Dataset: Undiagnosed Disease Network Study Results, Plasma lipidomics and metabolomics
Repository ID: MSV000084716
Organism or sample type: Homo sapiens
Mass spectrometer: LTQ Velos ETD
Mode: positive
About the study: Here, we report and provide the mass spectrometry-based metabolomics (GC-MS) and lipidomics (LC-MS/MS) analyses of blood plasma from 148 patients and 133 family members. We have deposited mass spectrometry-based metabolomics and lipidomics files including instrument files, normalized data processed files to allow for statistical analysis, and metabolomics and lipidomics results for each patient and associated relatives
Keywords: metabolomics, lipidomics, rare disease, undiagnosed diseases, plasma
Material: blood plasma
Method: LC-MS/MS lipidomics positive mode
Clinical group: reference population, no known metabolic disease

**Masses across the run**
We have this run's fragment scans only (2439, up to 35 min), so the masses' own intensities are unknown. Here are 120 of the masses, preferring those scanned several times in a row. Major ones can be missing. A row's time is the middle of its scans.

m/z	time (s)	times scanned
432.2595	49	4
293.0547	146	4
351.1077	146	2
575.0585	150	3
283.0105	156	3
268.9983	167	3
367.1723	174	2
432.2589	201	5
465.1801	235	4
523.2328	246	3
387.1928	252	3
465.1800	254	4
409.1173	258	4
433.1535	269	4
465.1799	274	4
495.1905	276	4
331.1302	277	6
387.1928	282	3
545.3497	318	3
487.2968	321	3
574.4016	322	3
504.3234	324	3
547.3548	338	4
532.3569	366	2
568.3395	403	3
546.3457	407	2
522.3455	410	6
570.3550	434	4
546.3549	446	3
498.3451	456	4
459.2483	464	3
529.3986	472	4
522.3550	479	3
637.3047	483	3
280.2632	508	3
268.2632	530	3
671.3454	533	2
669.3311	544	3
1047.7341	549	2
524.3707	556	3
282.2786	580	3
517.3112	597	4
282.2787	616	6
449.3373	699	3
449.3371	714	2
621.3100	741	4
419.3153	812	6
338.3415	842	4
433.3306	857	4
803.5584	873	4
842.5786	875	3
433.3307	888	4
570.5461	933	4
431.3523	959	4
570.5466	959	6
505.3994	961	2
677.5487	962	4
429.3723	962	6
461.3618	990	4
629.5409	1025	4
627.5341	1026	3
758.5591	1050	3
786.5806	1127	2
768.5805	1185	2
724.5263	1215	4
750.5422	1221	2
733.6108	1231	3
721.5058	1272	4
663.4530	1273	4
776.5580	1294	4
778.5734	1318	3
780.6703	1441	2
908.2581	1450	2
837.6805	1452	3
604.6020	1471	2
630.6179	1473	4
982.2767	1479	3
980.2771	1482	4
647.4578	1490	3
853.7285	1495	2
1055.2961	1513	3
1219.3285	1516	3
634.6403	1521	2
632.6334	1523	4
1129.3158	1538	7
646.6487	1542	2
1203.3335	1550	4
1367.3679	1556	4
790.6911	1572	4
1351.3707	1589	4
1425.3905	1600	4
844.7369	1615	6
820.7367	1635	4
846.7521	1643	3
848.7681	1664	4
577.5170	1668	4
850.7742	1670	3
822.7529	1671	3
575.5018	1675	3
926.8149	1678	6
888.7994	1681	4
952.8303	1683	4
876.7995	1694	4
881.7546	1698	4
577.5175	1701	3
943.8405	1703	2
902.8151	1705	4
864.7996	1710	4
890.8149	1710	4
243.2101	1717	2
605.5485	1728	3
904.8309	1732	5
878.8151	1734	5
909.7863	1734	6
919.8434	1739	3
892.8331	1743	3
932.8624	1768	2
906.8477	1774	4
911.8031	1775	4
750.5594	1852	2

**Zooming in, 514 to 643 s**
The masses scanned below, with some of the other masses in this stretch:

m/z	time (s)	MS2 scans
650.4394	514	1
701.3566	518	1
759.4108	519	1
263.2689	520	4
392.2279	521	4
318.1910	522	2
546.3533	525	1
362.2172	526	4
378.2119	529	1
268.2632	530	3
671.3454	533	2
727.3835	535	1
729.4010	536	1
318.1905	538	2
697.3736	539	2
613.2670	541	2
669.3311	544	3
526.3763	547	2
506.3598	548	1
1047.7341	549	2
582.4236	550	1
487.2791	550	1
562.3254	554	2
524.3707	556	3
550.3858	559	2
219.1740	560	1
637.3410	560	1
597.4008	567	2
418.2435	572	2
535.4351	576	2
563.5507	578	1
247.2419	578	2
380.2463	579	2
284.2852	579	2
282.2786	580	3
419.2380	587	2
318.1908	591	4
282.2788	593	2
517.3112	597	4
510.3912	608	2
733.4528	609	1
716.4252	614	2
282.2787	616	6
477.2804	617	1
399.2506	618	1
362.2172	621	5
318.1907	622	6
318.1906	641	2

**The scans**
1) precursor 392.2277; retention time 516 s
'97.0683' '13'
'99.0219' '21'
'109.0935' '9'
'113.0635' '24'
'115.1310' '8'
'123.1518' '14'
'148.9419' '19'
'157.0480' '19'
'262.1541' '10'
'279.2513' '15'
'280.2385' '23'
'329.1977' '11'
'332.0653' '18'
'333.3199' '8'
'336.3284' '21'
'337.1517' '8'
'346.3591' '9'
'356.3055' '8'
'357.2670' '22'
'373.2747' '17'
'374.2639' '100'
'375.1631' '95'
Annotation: Ion formula probably C18H34NO8+. A better scan would help confirm this.

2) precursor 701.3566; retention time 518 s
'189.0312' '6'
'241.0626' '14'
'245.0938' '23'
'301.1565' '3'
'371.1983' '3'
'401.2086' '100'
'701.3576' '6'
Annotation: Ion formula probably C35H59O10P2+. (p = 0.75).
Peak assignments:
  701.3576 C35H59O10P2+ (precursor)
  401.2086 C20H34O6P+
  245.0938 C11H18O4P+
  241.0626 C11H14O4P+
  189.0312 C7H10O4P+

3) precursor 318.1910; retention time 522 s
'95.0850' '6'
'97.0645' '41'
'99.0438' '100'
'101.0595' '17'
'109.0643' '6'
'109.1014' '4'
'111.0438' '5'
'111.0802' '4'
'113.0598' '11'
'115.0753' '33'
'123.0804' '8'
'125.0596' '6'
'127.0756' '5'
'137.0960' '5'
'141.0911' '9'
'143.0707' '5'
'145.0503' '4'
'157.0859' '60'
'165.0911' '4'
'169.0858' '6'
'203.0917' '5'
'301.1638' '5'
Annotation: Composition C15H28NO6+; not identified further. (p = 0.99).
Peak assignments:
  301.1638 C15H25O6+
  203.0917 C9H15O5+
  169.0858 C9H13O3+
  165.0911 C10H13O2+
  157.0859 C8H13O3+
  145.0503 C6H9O4+
  143.0707 C7H11O3+
  141.0911 C8H13O2+
  137.0960 C9H13O+
  127.0756 C7H11O2+
  125.0596 C7H9O2+
  123.0804 C8H11O+
  115.0753 C6H11O2+
  113.0598 C6H9O2+
  111.0802 C7H11O+
  111.0438 C6H7O2+
  109.1014 C8H13+
  109.0643 C7H9O+
  101.0595 C5H9O2+
  99.0438 C5H7O2+
  97.0645 C6H9O+
  95.0850 C7H11+

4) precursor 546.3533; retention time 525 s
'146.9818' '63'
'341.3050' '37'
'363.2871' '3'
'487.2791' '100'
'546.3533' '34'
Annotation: Probably LPC 18:0, C26H54NO7P, as [M+Na]+. (p = 0.74).
Peak assignments:
  546.3533 C26H54NNaO7P+ (precursor)
  487.2791 C23H45NaO7P+
  341.3050 C21H41O3+
  146.9818 C2H5NaO4P+

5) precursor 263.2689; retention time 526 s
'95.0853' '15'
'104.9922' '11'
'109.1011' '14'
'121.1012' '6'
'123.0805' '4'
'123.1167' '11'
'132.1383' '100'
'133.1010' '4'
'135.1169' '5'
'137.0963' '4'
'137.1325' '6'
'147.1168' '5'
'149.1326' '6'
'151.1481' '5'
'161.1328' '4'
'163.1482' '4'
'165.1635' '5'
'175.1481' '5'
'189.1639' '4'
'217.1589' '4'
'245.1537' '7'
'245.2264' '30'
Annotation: Ion formula probably C14H35N2O2+. (p = 0.74).
Peak assignments:
  137.1325 C10H17+
  135.1169 C10H15+
  132.1383 C7H18NO+
  123.1167 C9H15+
  121.1012 C9H13+
  109.1011 C8H13+
  95.0853 C7H11+

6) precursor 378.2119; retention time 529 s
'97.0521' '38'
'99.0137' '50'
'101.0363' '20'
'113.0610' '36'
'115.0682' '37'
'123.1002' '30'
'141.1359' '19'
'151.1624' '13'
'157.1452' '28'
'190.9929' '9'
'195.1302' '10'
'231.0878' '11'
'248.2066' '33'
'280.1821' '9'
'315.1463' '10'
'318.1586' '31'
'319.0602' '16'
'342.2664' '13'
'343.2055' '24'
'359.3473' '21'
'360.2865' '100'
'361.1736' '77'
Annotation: Ion formula probably C17H32NO8+. A better scan would help confirm this.

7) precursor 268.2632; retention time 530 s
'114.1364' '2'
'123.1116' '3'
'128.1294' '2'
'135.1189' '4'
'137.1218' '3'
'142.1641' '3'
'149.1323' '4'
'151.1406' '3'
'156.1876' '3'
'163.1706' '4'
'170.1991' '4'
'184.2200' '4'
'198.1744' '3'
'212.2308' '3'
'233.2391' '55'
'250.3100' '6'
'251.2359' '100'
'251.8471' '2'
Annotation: Ion formula probably C17H34NO+. (p = 0.76).
Peak assignments:
  251.2359 C17H31O+

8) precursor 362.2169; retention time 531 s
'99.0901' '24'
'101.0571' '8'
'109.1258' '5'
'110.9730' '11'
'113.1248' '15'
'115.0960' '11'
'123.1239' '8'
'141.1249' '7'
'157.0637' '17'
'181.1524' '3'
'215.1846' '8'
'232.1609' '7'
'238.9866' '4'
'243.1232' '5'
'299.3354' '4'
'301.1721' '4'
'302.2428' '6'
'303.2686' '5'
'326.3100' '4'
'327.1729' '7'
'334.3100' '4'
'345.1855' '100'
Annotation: Composition C17H32NO7+; not identified further. A better scan would help confirm this.

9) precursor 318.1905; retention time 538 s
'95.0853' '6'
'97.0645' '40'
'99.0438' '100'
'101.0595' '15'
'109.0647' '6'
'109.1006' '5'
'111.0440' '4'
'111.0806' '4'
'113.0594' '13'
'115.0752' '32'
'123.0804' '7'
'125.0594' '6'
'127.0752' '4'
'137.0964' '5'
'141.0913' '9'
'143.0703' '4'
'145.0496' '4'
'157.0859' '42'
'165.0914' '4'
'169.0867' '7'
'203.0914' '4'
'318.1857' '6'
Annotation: C15H28NO6+; most likely C15H24O6 as [M+NH4]+. No structure assigned. (p = 0.93).
Peak assignments:
  203.0914 C9H15O5+
  169.0867 C9H13O3+
  165.0914 C10H13O2+
  157.0859 C8H13O3+
  145.0496 C6H9O4+
  141.0913 C8H13O2+
  137.0964 C9H13O+
  125.0594 C7H9O2+
  123.0804 C8H11O+
  115.0752 C6H11O2+
  113.0594 C6H9O2+
  111.0806 C7H11O+
  109.1006 C8H13+
  109.0647 C7H9O+
  101.0595 C5H9O2+
  99.0438 C5H7O2+
  97.0645 C6H9O+
  95.0853 C7H11+

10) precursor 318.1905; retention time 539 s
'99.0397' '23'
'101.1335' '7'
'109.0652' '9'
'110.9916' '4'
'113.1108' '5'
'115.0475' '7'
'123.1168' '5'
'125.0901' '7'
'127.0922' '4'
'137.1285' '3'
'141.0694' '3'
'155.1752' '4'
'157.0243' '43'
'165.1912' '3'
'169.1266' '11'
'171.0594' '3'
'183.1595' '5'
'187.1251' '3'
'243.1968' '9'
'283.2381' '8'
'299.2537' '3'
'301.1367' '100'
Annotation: Composition C15H28NO6+; not identified further. A better scan would help confirm this. Some main peaks are unassigned, so the spectrum may be mixed.

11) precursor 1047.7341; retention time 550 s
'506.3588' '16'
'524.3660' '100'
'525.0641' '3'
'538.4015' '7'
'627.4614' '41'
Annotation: Composition C52H109N2O14P2+; not identified further. Some main peaks are unassigned, so the spectrum may be mixed.

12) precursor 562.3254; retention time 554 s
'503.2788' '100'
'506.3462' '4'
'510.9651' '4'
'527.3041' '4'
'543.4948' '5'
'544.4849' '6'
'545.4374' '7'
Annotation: A weak lead: LPC 18:0, C26H54NO7P, [M+K]+. A better scan would help confirm this. (p = 0.52)

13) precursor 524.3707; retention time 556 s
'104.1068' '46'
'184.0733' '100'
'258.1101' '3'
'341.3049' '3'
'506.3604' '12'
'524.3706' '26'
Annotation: Comes out with scan 12, and together they fit one molecule, C26H54NO7P, as [M+K]+ there and [M+H]+ here. [M+H]+ of LPC 18:0, C26H54NO7P (rule-based lipid annotation). Branching and the place of the chain on the backbone are not determined.
Peak assignments:
  524.3706 C26H55NO7P+ (precursor)
  506.3604 C26H53NO6P+
  184.0733 C5H15NO4P+
  104.1068 C5H14NO+

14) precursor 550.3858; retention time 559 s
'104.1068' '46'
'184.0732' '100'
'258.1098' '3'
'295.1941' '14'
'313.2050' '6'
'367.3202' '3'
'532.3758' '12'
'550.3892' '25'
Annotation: [M+H]+ of LPC 20:1, C28H56NO7P (rule-based lipid annotation).
Peak assignments:
  550.3892 C28H57NO7P+ (precursor)
  532.3758 C28H55NO6P+
  295.1941 C20H25NO+•
  184.0732 C5H15NO4P+
  104.1068 C5H14NO+

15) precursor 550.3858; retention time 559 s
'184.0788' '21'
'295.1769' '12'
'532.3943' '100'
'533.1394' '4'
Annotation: Composition C28H57NO7P+; not identified further. Some main peaks are unassigned, so the spectrum may be mixed.

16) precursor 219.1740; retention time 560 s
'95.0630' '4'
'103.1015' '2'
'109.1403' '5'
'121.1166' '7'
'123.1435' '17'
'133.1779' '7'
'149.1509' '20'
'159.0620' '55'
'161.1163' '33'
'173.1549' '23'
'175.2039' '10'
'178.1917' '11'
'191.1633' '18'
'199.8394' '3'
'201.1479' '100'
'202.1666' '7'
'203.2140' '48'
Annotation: Composition C15H23O+; not identified further. A better scan would help confirm this.

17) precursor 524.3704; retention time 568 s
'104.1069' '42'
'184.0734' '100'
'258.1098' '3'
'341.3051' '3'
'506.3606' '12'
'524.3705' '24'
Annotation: This mass peaks at the same time as that of scan 12, and the two masses fit one molecule, C26H54NO7P, as [M+K]+ there and [M+H]+ here. Lipid: LPC 18:0 (C26H54NO7P, [M+H]+).
Peak assignments:
  524.3705 C26H55NO7P+ (precursor)
  506.3606 C26H53NO6P+
  184.0734 C5H15NO4P+
  104.1069 C5H14NO+

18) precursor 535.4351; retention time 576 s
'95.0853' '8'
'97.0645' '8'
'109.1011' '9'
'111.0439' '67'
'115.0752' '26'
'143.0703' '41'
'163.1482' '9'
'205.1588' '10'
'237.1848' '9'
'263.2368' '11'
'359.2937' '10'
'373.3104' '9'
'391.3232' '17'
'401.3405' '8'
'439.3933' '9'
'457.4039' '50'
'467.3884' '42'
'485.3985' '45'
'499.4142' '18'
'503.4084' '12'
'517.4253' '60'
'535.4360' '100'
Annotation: Ion formula probably C33H59O5+. (p = 0.75).
Peak assignments:
  535.4360 C33H59O5+ (precursor)
  517.4253 C33H57O4+
  503.4084 C32H55O4+
  499.4142 C33H55O3+
  485.3985 C32H53O3+
  467.3884 C32H51O2+
  457.4039 C31H53O2+
  439.3933 C31H51O+
  401.3405 C27H45O2+
  373.3104 C25H41O2+
  359.2937 C24H39O2+
  263.2368 C18H31O+
  237.1848 C15H25O2+
  205.1588 C14H21O+
  163.1482 C12H19+
  143.0703 C7H11O3+
  115.0752 C6H11O2+
  111.0439 C6H7O2+
  109.1011 C8H13+
  97.0645 C6H9O+
  95.0853 C7H11+

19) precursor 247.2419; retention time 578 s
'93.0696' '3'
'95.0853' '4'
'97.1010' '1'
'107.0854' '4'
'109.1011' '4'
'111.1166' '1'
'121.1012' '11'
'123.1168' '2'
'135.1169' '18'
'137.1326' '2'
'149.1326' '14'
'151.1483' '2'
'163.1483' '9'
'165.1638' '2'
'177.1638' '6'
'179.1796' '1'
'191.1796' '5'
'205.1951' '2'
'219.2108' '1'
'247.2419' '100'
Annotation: Composition C18H31+; not identified further. (p = 1.00).
Peak assignments:
  247.2419 C18H31+ (precursor)
  205.1951 C15H25+
  191.1796 C14H23+
  179.1796 C13H23+
  177.1638 C13H21+
  165.1638 C12H21+
  163.1483 C12H19+
  151.1483 C11H19+
  149.1326 C11H17+
  137.1326 C10H17+
  135.1169 C10H15+
  123.1168 C9H15+
  121.1012 C9H13+
  109.1011 C8H13+
  107.0854 C8H11+
  97.1010 C7H13+
  95.0853 C7H11+
  93.0696 C7H9+

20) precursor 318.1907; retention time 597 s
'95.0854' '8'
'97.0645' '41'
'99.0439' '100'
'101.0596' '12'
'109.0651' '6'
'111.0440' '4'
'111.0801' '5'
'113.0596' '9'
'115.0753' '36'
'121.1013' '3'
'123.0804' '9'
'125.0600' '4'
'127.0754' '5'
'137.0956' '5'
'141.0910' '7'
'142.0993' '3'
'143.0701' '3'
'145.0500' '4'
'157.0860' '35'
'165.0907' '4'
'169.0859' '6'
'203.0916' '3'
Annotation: Composition C15H28NO6+; not identified further. (p = 0.99).
Peak assignments:
  169.0859 C9H13O3+
  157.0860 C8H13O3+
  145.0500 C6H9O4+
  141.0910 C8H13O2+
  137.0956 C9H13O+
  127.0754 C7H11O2+
  125.0600 C7H9O2+
  123.0804 C8H11O+
  115.0753 C6H11O2+
  113.0596 C6H9O2+
  111.0801 C7H11O+
  111.0440 C6H7O2+
  109.0651 C7H9O+
  101.0596 C5H9O2+
  99.0439 C5H7O2+
  97.0645 C6H9O+
  95.0854 C7H11+

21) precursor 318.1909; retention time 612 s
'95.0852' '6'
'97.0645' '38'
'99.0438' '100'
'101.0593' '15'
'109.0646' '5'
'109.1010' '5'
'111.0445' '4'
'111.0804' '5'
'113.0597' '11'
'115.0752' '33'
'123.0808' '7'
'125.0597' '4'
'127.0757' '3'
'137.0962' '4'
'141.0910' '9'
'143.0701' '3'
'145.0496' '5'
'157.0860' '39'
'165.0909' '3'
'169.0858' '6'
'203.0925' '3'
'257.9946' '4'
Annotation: C15H28NO6+; most likely C15H24O6 as [M+NH4]+. No structure assigned. (p = 0.93).
Peak assignments:
  169.0858 C9H13O3+
  157.0860 C8H13O3+
  145.0496 C6H9O4+
  141.0910 C8H13O2+
  123.0808 C8H11O+
  115.0752 C6H11O2+
  113.0597 C6H9O2+
  111.0804 C7H11O+
  111.0445 C6H7O2+
  109.1010 C8H13+
  109.0646 C7H9O+
  101.0593 C5H9O2+
  99.0438 C5H7O2+
  97.0645 C6H9O+
  95.0852 C7H11+

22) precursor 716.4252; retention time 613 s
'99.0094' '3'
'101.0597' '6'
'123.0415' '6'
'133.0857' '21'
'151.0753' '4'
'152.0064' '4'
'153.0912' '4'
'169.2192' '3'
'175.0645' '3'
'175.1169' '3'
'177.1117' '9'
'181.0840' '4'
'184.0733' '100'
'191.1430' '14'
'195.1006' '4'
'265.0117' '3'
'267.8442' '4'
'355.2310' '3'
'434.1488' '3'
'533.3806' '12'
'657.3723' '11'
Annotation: phosphatidylcholine; PC 32:9; C40H62NO8P; [M+H]+.
Peak assignments:
  195.1006 C11H15O3+
  191.1430 C13H19O+
  184.0733 C5H15NO4P+
  151.0753 C9H11O2+
  101.0597 C5H9O2+

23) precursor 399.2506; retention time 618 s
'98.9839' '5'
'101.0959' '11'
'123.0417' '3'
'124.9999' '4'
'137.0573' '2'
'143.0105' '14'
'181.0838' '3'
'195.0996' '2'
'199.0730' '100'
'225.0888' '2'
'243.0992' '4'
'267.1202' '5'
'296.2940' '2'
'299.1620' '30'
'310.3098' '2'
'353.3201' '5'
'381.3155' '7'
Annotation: Level 3: C18H39O7P | [M+H]+ | Tri(butoxyethyl)phosphate or isomer | CCCCOCCOP(=O)(OCCOCCCC)OCCOCCCC. Belongs to Organic phosphoric acids and derivatives.
Peak assignments:
  299.1620 C12H28O6P+
  243.0992 C8H20O6P+
  225.0888 C8H18O5P+
  199.0730 C6H16O5P+
  143.0105 C2H8O5P+
  124.9999 C2H6O4P+
  101.0959 C6H13O+
  98.9839 H4O4P+

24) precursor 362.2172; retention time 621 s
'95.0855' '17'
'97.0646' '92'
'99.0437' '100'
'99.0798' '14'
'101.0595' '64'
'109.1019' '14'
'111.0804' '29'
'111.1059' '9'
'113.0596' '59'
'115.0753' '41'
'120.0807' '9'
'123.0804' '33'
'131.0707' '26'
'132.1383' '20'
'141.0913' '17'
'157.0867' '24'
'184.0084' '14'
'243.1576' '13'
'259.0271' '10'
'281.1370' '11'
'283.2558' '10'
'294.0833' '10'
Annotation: Composition C17H32NO7+; not identified further. (p = 0.97).
Peak assignments:
  281.1370 C15H21O5+
  157.0867 C8H13O3+
  141.0913 C8H13O2+
  131.0707 C6H11O3+
  123.0804 C8H11O+
  115.0753 C6H11O2+
  113.0596 C6H9O2+
  111.0804 C7H11O+
  109.1019 C8H13+
  101.0595 C5H9O2+
  99.0798 C6H11O+
  99.0437 C5H7O2+
  97.0646 C6H9O+
  95.0855 C7H11+

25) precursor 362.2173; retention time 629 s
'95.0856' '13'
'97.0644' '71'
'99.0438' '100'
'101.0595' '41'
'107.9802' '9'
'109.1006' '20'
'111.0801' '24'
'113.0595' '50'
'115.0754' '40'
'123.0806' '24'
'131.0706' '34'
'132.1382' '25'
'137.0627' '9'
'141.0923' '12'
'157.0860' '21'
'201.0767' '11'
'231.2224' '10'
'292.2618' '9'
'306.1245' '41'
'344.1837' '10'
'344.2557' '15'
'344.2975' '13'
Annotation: Composition C17H32NO7+; not identified further. (p = 0.97).
Peak assignments:
  344.1837 C17H28O7+•
  157.0860 C8H13O3+
  131.0706 C6H11O3+
  123.0806 C8H11O+
  115.0754 C6H11O2+
  113.0595 C6H9O2+
  111.0801 C7H11O+
  109.1006 C8H13+
  101.0595 C5H9O2+
  99.0438 C5H7O2+
  97.0644 C6H9O+
  95.0856 C7H11+

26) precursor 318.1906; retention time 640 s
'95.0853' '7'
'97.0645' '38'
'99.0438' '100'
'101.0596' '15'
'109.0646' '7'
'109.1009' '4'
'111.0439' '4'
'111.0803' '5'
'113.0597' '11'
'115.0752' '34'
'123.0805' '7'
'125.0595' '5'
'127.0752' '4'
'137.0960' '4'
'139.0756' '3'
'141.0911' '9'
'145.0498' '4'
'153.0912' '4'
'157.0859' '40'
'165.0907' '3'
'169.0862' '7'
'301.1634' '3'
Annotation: Composition C15H28NO6+; not identified further. (p = 0.99).
Peak assignments:
  169.0862 C9H13O3+
  157.0859 C8H13O3+
  145.0498 C6H9O4+
  141.0911 C8H13O2+
  125.0595 C7H9O2+
  123.0805 C8H11O+
  115.0752 C6H11O2+
  113.0597 C6H9O2+
  111.0803 C7H11O+
  109.0646 C7H9O+
  101.0596 C5H9O2+
  99.0438 C5H7O2+
  97.0645 C6H9O+
  95.0853 C7H11+

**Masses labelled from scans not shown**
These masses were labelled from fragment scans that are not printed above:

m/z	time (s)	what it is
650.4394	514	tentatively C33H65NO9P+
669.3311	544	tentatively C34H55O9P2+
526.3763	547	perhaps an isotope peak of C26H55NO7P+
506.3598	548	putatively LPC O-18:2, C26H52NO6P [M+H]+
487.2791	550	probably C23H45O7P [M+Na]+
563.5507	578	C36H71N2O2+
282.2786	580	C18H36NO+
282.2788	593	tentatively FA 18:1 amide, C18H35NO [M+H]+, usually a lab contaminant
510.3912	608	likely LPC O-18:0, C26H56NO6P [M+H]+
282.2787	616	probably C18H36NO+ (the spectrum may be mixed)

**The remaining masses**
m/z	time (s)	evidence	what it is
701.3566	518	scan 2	tentatively C35H59O10P2+
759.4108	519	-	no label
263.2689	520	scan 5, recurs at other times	tentatively C14H35N2O2+ (perhaps background, or a peak's tail)
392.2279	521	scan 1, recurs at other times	tentatively C18H34NO8+ (perhaps background, or a peak's tail)
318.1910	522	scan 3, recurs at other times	C15H28NO6+ (perhaps background, or a peak's tail)
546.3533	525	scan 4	likely LPC 18:0, C26H54NO7P [M+Na]+
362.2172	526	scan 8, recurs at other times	probably C17H32NO7+ (perhaps background, or a peak's tail)
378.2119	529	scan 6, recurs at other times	tentatively C17H32NO8+ (perhaps background, or a peak's tail)
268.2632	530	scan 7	tentatively C17H34NO+
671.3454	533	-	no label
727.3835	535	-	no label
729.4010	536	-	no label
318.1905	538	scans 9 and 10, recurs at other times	probably C15H24O6 [M+NH4]+ (perhaps background, or a peak's tail)
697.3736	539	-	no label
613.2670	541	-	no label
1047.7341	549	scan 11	probably C52H109N2O14P2+ (the spectrum may be mixed)
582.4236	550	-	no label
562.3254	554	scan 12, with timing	probably [M+K]+ of the molecule that gives 524.3707 (LPC 18:0)
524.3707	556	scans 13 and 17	LPC 18:0, C26H54NO7P [M+H]+
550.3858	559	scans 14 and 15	LPC 20:1, C28H56NO7P [M+H]+
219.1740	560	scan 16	probably C15H23O+
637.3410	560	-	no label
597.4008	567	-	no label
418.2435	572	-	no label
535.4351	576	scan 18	tentatively C33H59O5+
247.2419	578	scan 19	C18H31+
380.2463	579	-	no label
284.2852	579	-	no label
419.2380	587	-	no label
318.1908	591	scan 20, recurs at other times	C15H28NO6+ (perhaps background, or a peak's tail)
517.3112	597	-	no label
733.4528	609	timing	probably [M+NH4]+ of the molecule that gives 716.4252 (PC 32:9)
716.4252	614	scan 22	PC 32:9, C40H62NO8P [M+H]+
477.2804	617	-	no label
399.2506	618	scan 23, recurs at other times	tentatively Tri(butoxyethyl)phosphate or an isomer, C18H39O7P [M+H]+, usually a lab contaminant (perhaps background, or a peak's tail)
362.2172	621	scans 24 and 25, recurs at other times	C17H32NO7+ (perhaps background, or a peak's tail)
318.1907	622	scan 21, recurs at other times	probably C15H24O6 [M+NH4]+ (perhaps background, or a peak's tail)
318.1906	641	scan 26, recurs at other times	C15H28NO6+ (perhaps background, or a peak's tail)

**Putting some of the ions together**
- At 556 s, 2 masses probably come from one molecule, LPC 18:0 (C26H54NO7P): 524.3707 [M+H]+ and 562.3254 [M+K]+.
- At 614 s, 2 masses probably come from one molecule, PC 32:9 (C40H62NO8P): 716.4252 [M+H]+ and 733.4528 [M+NH4]+.